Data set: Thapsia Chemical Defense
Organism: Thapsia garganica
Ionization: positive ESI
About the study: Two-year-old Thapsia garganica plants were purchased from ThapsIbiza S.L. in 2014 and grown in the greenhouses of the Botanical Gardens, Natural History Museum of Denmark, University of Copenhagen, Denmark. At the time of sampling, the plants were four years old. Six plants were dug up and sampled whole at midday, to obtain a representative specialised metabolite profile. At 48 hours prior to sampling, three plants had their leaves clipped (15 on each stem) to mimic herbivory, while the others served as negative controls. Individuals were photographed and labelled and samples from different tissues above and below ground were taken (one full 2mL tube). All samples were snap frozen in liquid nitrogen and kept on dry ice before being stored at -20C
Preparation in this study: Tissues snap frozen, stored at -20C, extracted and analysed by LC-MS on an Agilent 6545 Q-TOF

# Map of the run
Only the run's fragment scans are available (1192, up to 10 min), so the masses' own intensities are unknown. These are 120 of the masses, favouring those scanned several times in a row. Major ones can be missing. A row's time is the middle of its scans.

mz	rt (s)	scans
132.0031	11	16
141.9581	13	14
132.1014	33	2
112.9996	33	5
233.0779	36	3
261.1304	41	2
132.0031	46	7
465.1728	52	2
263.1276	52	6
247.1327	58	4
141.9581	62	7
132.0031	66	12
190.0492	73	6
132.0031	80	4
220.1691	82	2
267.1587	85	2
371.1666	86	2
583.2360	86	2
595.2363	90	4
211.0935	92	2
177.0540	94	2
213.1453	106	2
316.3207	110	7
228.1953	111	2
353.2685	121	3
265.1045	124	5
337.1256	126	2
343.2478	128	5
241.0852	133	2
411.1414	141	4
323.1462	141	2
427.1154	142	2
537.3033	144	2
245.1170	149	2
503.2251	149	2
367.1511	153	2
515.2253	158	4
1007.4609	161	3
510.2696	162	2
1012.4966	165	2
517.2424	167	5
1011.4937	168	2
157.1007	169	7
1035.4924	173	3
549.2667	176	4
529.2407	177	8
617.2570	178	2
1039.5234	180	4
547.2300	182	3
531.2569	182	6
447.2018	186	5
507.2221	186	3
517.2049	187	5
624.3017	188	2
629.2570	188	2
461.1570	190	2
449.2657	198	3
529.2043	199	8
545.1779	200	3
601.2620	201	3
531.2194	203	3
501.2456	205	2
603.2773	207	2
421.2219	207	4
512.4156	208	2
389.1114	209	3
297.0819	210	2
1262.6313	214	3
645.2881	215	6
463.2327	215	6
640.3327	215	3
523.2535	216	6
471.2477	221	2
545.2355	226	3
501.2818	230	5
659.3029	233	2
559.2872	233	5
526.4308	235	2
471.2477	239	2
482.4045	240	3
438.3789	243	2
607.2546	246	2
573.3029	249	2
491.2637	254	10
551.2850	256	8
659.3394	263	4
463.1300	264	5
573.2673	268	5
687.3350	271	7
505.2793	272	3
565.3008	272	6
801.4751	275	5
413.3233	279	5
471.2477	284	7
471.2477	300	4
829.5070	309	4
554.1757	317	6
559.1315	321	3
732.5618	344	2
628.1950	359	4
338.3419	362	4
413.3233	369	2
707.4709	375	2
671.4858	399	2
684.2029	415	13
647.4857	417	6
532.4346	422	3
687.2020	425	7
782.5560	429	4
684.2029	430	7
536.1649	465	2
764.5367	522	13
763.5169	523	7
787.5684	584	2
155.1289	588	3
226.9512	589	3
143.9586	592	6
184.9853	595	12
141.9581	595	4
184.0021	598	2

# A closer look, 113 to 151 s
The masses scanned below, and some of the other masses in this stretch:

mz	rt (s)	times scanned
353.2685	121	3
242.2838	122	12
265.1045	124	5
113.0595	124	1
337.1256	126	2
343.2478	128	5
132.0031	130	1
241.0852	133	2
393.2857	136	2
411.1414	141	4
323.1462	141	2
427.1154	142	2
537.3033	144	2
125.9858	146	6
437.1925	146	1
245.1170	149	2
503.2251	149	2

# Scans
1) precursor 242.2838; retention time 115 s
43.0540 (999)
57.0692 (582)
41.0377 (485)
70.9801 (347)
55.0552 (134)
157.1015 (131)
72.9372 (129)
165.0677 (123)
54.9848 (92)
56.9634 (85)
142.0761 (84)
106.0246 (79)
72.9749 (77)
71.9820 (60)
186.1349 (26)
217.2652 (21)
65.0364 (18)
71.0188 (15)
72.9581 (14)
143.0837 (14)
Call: The ion is C16H36N+. Likely class: Organonitrogen compounds. A better scan would help confirm this.
Peak formulas, by exact mass: 41.0377: C3H5+; 43.0540: C3H7+; 55.0552: C4H7+; 57.0692: C4H9+

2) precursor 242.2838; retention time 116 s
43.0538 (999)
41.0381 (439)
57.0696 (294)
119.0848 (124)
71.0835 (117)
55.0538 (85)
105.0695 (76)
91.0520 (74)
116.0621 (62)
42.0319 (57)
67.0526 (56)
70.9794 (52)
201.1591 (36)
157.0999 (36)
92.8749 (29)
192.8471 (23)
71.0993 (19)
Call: The ion is C16H36N+.
Peak formulas, by exact mass: 41.0381: C3H5+; 43.0538: C3H7+; 55.0538: C4H7+; 57.0696: C4H9+

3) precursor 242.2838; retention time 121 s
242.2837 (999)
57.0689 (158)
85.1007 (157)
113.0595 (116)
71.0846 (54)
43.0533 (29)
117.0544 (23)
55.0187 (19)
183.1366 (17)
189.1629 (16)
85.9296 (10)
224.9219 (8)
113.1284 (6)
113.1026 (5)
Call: The ion is C16H36N+. Likely class: Organonitrogen compounds. A better scan would help confirm this.
Peak formulas, by exact mass: 43.0533: C3H7+; 57.0689: C4H9+; 71.0846: C5H11+; 85.1007: C6H13+; 242.2837: C16H36N+ precursor

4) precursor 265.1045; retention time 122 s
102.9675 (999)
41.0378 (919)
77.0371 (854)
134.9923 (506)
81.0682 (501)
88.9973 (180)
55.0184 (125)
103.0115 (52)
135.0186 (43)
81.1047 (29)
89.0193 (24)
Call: Best ion formula, uncertain: C12H18NaO5+. A better scan would help confirm this.
Peak formulas, by exact mass: 41.0378: C3H5+; 55.0184: C3H3O+

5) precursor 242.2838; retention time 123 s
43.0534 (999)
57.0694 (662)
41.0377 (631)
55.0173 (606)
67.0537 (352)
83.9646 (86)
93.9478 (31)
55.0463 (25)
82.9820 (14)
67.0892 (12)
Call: The ion is C16H36N+. Likely class: Organonitrogen compounds.
Peak formulas, by exact mass: 41.0377: C3H5+; 43.0534: C3H7+; 57.0694: C4H9+

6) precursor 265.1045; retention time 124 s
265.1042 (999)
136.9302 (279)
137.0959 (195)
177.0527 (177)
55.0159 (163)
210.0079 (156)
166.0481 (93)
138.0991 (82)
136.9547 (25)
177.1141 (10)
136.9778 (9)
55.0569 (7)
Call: Best ion formula, uncertain: C12H18NaO5+. A better scan would help confirm this.

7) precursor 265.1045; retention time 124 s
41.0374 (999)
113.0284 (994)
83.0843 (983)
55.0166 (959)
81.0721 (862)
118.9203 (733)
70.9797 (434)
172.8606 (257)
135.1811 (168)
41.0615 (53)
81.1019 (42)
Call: Best ion formula, uncertain: C12H18NaO5+. A better scan would help confirm this. Much of the strong signal is not assigned to this ion.

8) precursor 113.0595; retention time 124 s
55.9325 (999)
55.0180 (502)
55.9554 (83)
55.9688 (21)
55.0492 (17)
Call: Best ion formula, uncertain: C6H9O2+. Much of the strong signal is not assigned to this ion.

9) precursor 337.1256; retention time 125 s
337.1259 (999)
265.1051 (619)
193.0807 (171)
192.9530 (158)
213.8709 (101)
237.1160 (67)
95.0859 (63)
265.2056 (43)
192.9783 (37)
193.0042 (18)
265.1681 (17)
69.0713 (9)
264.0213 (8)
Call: Ion C15H22NaO7+, likely [M+Na]+ of C15H22O7; structure open. A better scan would help confirm this.
Peak formulas, by exact mass: 95.0859: C7H11+; 337.1259: C15H22NaO7+ precursor

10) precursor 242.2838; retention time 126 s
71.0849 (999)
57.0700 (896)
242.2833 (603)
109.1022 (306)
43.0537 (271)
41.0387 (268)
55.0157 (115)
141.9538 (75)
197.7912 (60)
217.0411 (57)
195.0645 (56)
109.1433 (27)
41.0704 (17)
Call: The ion is C16H36N+. Likely class: Organonitrogen compounds.
Peak formulas, by exact mass: 41.0387: C3H5+; 43.0537: C3H7+; 57.0700: C4H9+; 71.0849: C5H11+; 242.2833: C16H36N+ precursor

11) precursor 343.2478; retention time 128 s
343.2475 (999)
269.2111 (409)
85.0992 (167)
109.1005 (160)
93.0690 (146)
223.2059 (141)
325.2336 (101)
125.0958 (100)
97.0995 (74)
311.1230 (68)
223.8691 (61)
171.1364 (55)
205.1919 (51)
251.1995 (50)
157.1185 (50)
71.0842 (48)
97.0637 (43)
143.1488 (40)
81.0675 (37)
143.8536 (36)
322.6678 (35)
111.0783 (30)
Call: The ion is C19H35O5+.
Structure candidates for C19H34O5 [M+H]+, most likely first: 2-(hydroxymethyl)-1,4-dioxacycloicosane-5,20-dione, O=C1CCCCCCCCCCCCCCC(=O)OC(CO)CO1 (31%); 16-(oxiran-2-ylmethoxy)-16-oxohexadecanoic acid, O=C(O)CCCCCCCCCCCCCCC(=O)OCC1CO1 (5%); 2-[4-(oxiran-2-ylmethoxy)-4-oxobutyl]dodecanoic acid, CCCCCCCCCCC(CCCC(=O)OCC1CO1)C(=O)O (4%); other (60%)
Peak formulas, by exact mass: 71.0842: C5H11+; 93.0690: C7H9+; 97.0637: C6H9O+; 109.1005: C8H13+; 125.0958: C8H13O+; 171.1364: C10H19O2+; 223.2059: C15H27O+; 251.1995: C16H27O2+; 269.2111: C16H29O3+; 343.2475: C19H35O5+ precursor

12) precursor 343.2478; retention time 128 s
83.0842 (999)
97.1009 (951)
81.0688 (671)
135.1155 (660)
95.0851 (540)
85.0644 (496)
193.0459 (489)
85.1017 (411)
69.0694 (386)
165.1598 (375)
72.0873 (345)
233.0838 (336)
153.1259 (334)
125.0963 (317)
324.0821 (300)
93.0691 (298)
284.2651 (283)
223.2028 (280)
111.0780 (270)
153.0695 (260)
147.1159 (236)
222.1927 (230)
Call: Best ion formula, uncertain: C19H35O5+.
Peak formulas, by exact mass: 69.0694: C5H9+; 81.0688: C6H9+; 83.0842: C6H11+; 85.0644: C5H9O+; 85.1017: C6H13+; 93.0691: C7H9+; 95.0851: C7H11+; 97.1009: C7H13+; 125.0963: C8H13O+; 135.1155: C10H15+; 147.1159: C11H15+; 153.0695: C12H9+; 153.1259: C10H17O+

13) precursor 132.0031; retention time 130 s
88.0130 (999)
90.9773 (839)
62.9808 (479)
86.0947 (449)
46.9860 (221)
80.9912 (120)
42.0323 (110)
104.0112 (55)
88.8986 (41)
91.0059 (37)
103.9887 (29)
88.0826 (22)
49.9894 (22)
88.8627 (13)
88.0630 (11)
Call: Likely salt cluster ion: C3H4NO2Na2+. A better scan would help confirm this.

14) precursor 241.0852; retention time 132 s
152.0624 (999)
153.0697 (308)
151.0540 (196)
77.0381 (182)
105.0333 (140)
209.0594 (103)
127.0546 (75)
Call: Methyl 2-benzoylbenzoate, C15H12O3, [M+H]+, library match (level 2). SMILES COC(=O)c1ccccc1C(=O)c1ccccc1.
Peak formulas, by exact mass: 77.0381: C6H5+ phenyl; 105.0333: C7H5O+ benzoyl; 127.0546: C10H7+; 151.0540: C12H7+; 152.0624: C12H8+•; 153.0697: C12H9+; 209.0594: C14H9O2+

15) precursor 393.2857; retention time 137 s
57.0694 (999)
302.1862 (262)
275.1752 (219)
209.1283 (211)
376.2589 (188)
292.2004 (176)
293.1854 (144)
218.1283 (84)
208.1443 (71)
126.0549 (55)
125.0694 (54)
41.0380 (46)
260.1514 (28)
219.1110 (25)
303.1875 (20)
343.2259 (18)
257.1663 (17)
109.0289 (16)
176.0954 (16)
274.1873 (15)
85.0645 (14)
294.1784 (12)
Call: [M+NH4]+ of C21H33N3O3, probably CC(C)(C)C(=O)Nc1cc(NC(=O)C(C)(C)C)cc(NC(=O)C(C)(C)C)c1.
Structure candidates for C21H33N3O3 [M+NH4]+, most likely first: CC(C)(C)C(=O)Nc1cc(NC(=O)C(C)(C)C)cc(NC(=O)C(C)(C)C)c1 (71%); CC(C)(C)C(=O)Nc1cccc(NC(=O)C(C)(C)C)c1NC(=O)C(C)(C)C (4%); other (25%)
Peak formulas, by exact mass: 41.0380: C3H5+; 57.0694: C4H9+; 125.0694: C6H9N2O+; 126.0549: C6H8NO2+; 208.1443: C11H18N3O+; 209.1283: C11H17N2O2+; 218.1283: C12H16N3O+; 275.1752: C16H23N2O2+; 292.2004: C16H26N3O2+; 293.1854: C16H25N2O3+; 302.1862: C19H26O3+•; 376.2589: C21H34N3O3+

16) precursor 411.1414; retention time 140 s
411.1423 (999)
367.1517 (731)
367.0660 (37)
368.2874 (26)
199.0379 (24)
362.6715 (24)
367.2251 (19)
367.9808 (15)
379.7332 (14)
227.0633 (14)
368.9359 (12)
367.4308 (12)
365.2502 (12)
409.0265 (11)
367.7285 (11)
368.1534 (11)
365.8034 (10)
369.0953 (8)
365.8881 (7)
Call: Best ion formula, uncertain: C21H24NaO7+. A better scan would help confirm this.
Peak formulas, by exact mass: 367.1517: C20H24NaO5+; 411.1423: C21H24NaO7+ precursor

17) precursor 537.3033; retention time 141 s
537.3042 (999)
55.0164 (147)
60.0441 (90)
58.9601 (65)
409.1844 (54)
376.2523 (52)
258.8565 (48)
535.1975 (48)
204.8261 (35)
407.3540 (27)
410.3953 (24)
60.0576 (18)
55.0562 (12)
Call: Best ion formula, uncertain: C27H46NaO9+. A better scan would help confirm this.

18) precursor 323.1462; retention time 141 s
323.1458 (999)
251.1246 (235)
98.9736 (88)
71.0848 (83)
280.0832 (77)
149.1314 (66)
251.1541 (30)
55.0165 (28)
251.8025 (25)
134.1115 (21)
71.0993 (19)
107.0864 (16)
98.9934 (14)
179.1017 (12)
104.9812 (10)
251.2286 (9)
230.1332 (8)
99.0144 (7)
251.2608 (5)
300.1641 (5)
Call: Best ion formula, uncertain: C15H24NaO6+. A better scan would help confirm this.
Structure candidates for C15H24O6 [M+Na]+, most likely first: 2-[2-(2-prop-2-enoyloxypropoxy)propoxy]propyl prop-2-enoate, C=CC(=O)OCC(C)OCC(C)OCC(C)OC(=O)C=C (25%); C=CC(=O)OC(C)COCC(C)OCC(C)OC(=O)C=C (4%); C=CC(=O)OCCOCC(C)(C)COCCOC(=O)C=C (3%); other (68%)
Peak formulas, by exact mass: 55.0165: CH4NaO+; 71.0848: C5H11+; 104.9812: C2HO5+; 149.1314: C11H17+; 251.1246: C12H20NaO4+; 323.1458: C15H24NaO6+ precursor

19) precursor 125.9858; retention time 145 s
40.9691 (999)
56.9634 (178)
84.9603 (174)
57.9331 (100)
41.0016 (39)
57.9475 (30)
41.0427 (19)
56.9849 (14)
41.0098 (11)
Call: Reads as inorganic or metal-containing ion.

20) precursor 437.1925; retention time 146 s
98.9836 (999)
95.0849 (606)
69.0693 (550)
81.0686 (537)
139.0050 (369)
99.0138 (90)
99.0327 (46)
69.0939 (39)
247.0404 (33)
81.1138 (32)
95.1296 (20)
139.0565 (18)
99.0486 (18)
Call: Best ion formula, uncertain: C24H30NaO6+.
Peak formulas, by exact mass: 69.0693: C5H9+; 81.0686: C6H9+; 95.0849: C7H11+

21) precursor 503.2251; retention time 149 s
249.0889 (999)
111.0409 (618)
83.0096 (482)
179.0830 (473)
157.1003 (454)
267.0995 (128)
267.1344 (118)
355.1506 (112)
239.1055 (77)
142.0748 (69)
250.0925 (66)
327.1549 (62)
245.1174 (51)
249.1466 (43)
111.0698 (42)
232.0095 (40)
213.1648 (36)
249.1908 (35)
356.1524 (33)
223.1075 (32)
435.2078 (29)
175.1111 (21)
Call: Best ion formula, uncertain: C25H36NaO9+. This ion alone may not settle the call.
Peak formulas, by exact mass: 83.0096: C2H4NaO2+; 111.0409: C4H8NaO2+; 157.1003: C12H13+; 239.1055: C16H15O2+; 245.1174: C15H17O3+; 267.1344: C16H20NaO2+; 327.1549: C18H24NaO4+; 355.1506: C19H24NaO5+

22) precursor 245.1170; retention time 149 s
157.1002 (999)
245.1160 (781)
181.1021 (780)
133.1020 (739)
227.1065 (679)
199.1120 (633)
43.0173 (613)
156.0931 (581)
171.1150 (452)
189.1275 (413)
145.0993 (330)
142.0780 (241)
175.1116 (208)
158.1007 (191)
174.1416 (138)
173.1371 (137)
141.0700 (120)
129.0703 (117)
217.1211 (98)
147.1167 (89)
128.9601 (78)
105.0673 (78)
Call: Ion C15H17O3+, likely [M+H]+ of C15H16O3; structure open.
Peak formulas, by exact mass: 43.0173: C2H3O+; 129.0703: C10H9+; 141.0700: C11H9+; 142.0780: C11H10+•; 147.1167: C11H15+; 156.0931: C12H12+•; 157.1002: C12H13+; 175.1116: C12H15O+; 189.1275: C13H17O+; 199.1120: C14H15O+; 217.1211: C14H17O2+; 227.1065: C15H15O2+; 245.1160: C15H17O3+ precursor

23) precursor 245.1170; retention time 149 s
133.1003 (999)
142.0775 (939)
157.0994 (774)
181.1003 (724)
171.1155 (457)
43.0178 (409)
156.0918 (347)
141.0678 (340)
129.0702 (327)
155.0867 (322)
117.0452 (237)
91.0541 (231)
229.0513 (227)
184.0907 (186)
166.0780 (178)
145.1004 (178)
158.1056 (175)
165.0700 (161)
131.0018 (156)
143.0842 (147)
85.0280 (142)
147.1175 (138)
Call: The ion is C15H17O3+.
Peak formulas, by exact mass: 43.0178: C2H3O+; 85.0280: C4H5O2+; 91.0541: C7H7+; 129.0702: C10H9+; 133.1003: C10H13+; 142.0775: C11H10+•; 143.0842: C11H11+; 145.1004: C11H13+; 147.1175: C11H15+; 156.0918: C12H12+•; 165.0700: C13H9+; 166.0780: C13H10+•; 171.1155: C13H15+; 181.1003: C14H13+

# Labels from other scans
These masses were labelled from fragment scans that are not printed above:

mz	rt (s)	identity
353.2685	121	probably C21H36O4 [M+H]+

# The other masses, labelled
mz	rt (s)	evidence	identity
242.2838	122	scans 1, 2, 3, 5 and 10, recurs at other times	probably C16H36N+ (perhaps background, or a peak's tail)
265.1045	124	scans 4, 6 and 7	tentatively C12H18NaO5+
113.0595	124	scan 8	tentatively C6H9O2+ (the spectrum may be mixed)
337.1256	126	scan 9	probably C15H22O7 [M+Na]+
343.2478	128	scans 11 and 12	C19H35O5+
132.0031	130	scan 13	probably a salt cluster ion
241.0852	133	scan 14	putatively Methyl 2-benzoylbenzoate, C15H12O3 [M+H]+, usually a lab contaminant
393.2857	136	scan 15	likely CC(C)(C)C(=O)Nc1cc(NC(=O)C(C)(C)C)cc(NC(=O)C(C)(C)C)c1, C21H33N3O3 [M+NH4]+, usually a lab contaminant
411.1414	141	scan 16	tentatively C21H24NaO7+
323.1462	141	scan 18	tentatively C15H24NaO6+
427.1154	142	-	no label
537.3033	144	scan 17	tentatively C27H46NaO9+
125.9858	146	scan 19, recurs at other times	probably an inorganic or metal-containing ion (perhaps background, or a peak's tail)
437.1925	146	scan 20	tentatively C24H30NaO6+
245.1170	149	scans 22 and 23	probably C15H16O3 [M+H]+
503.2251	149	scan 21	tentatively C25H36NaO9+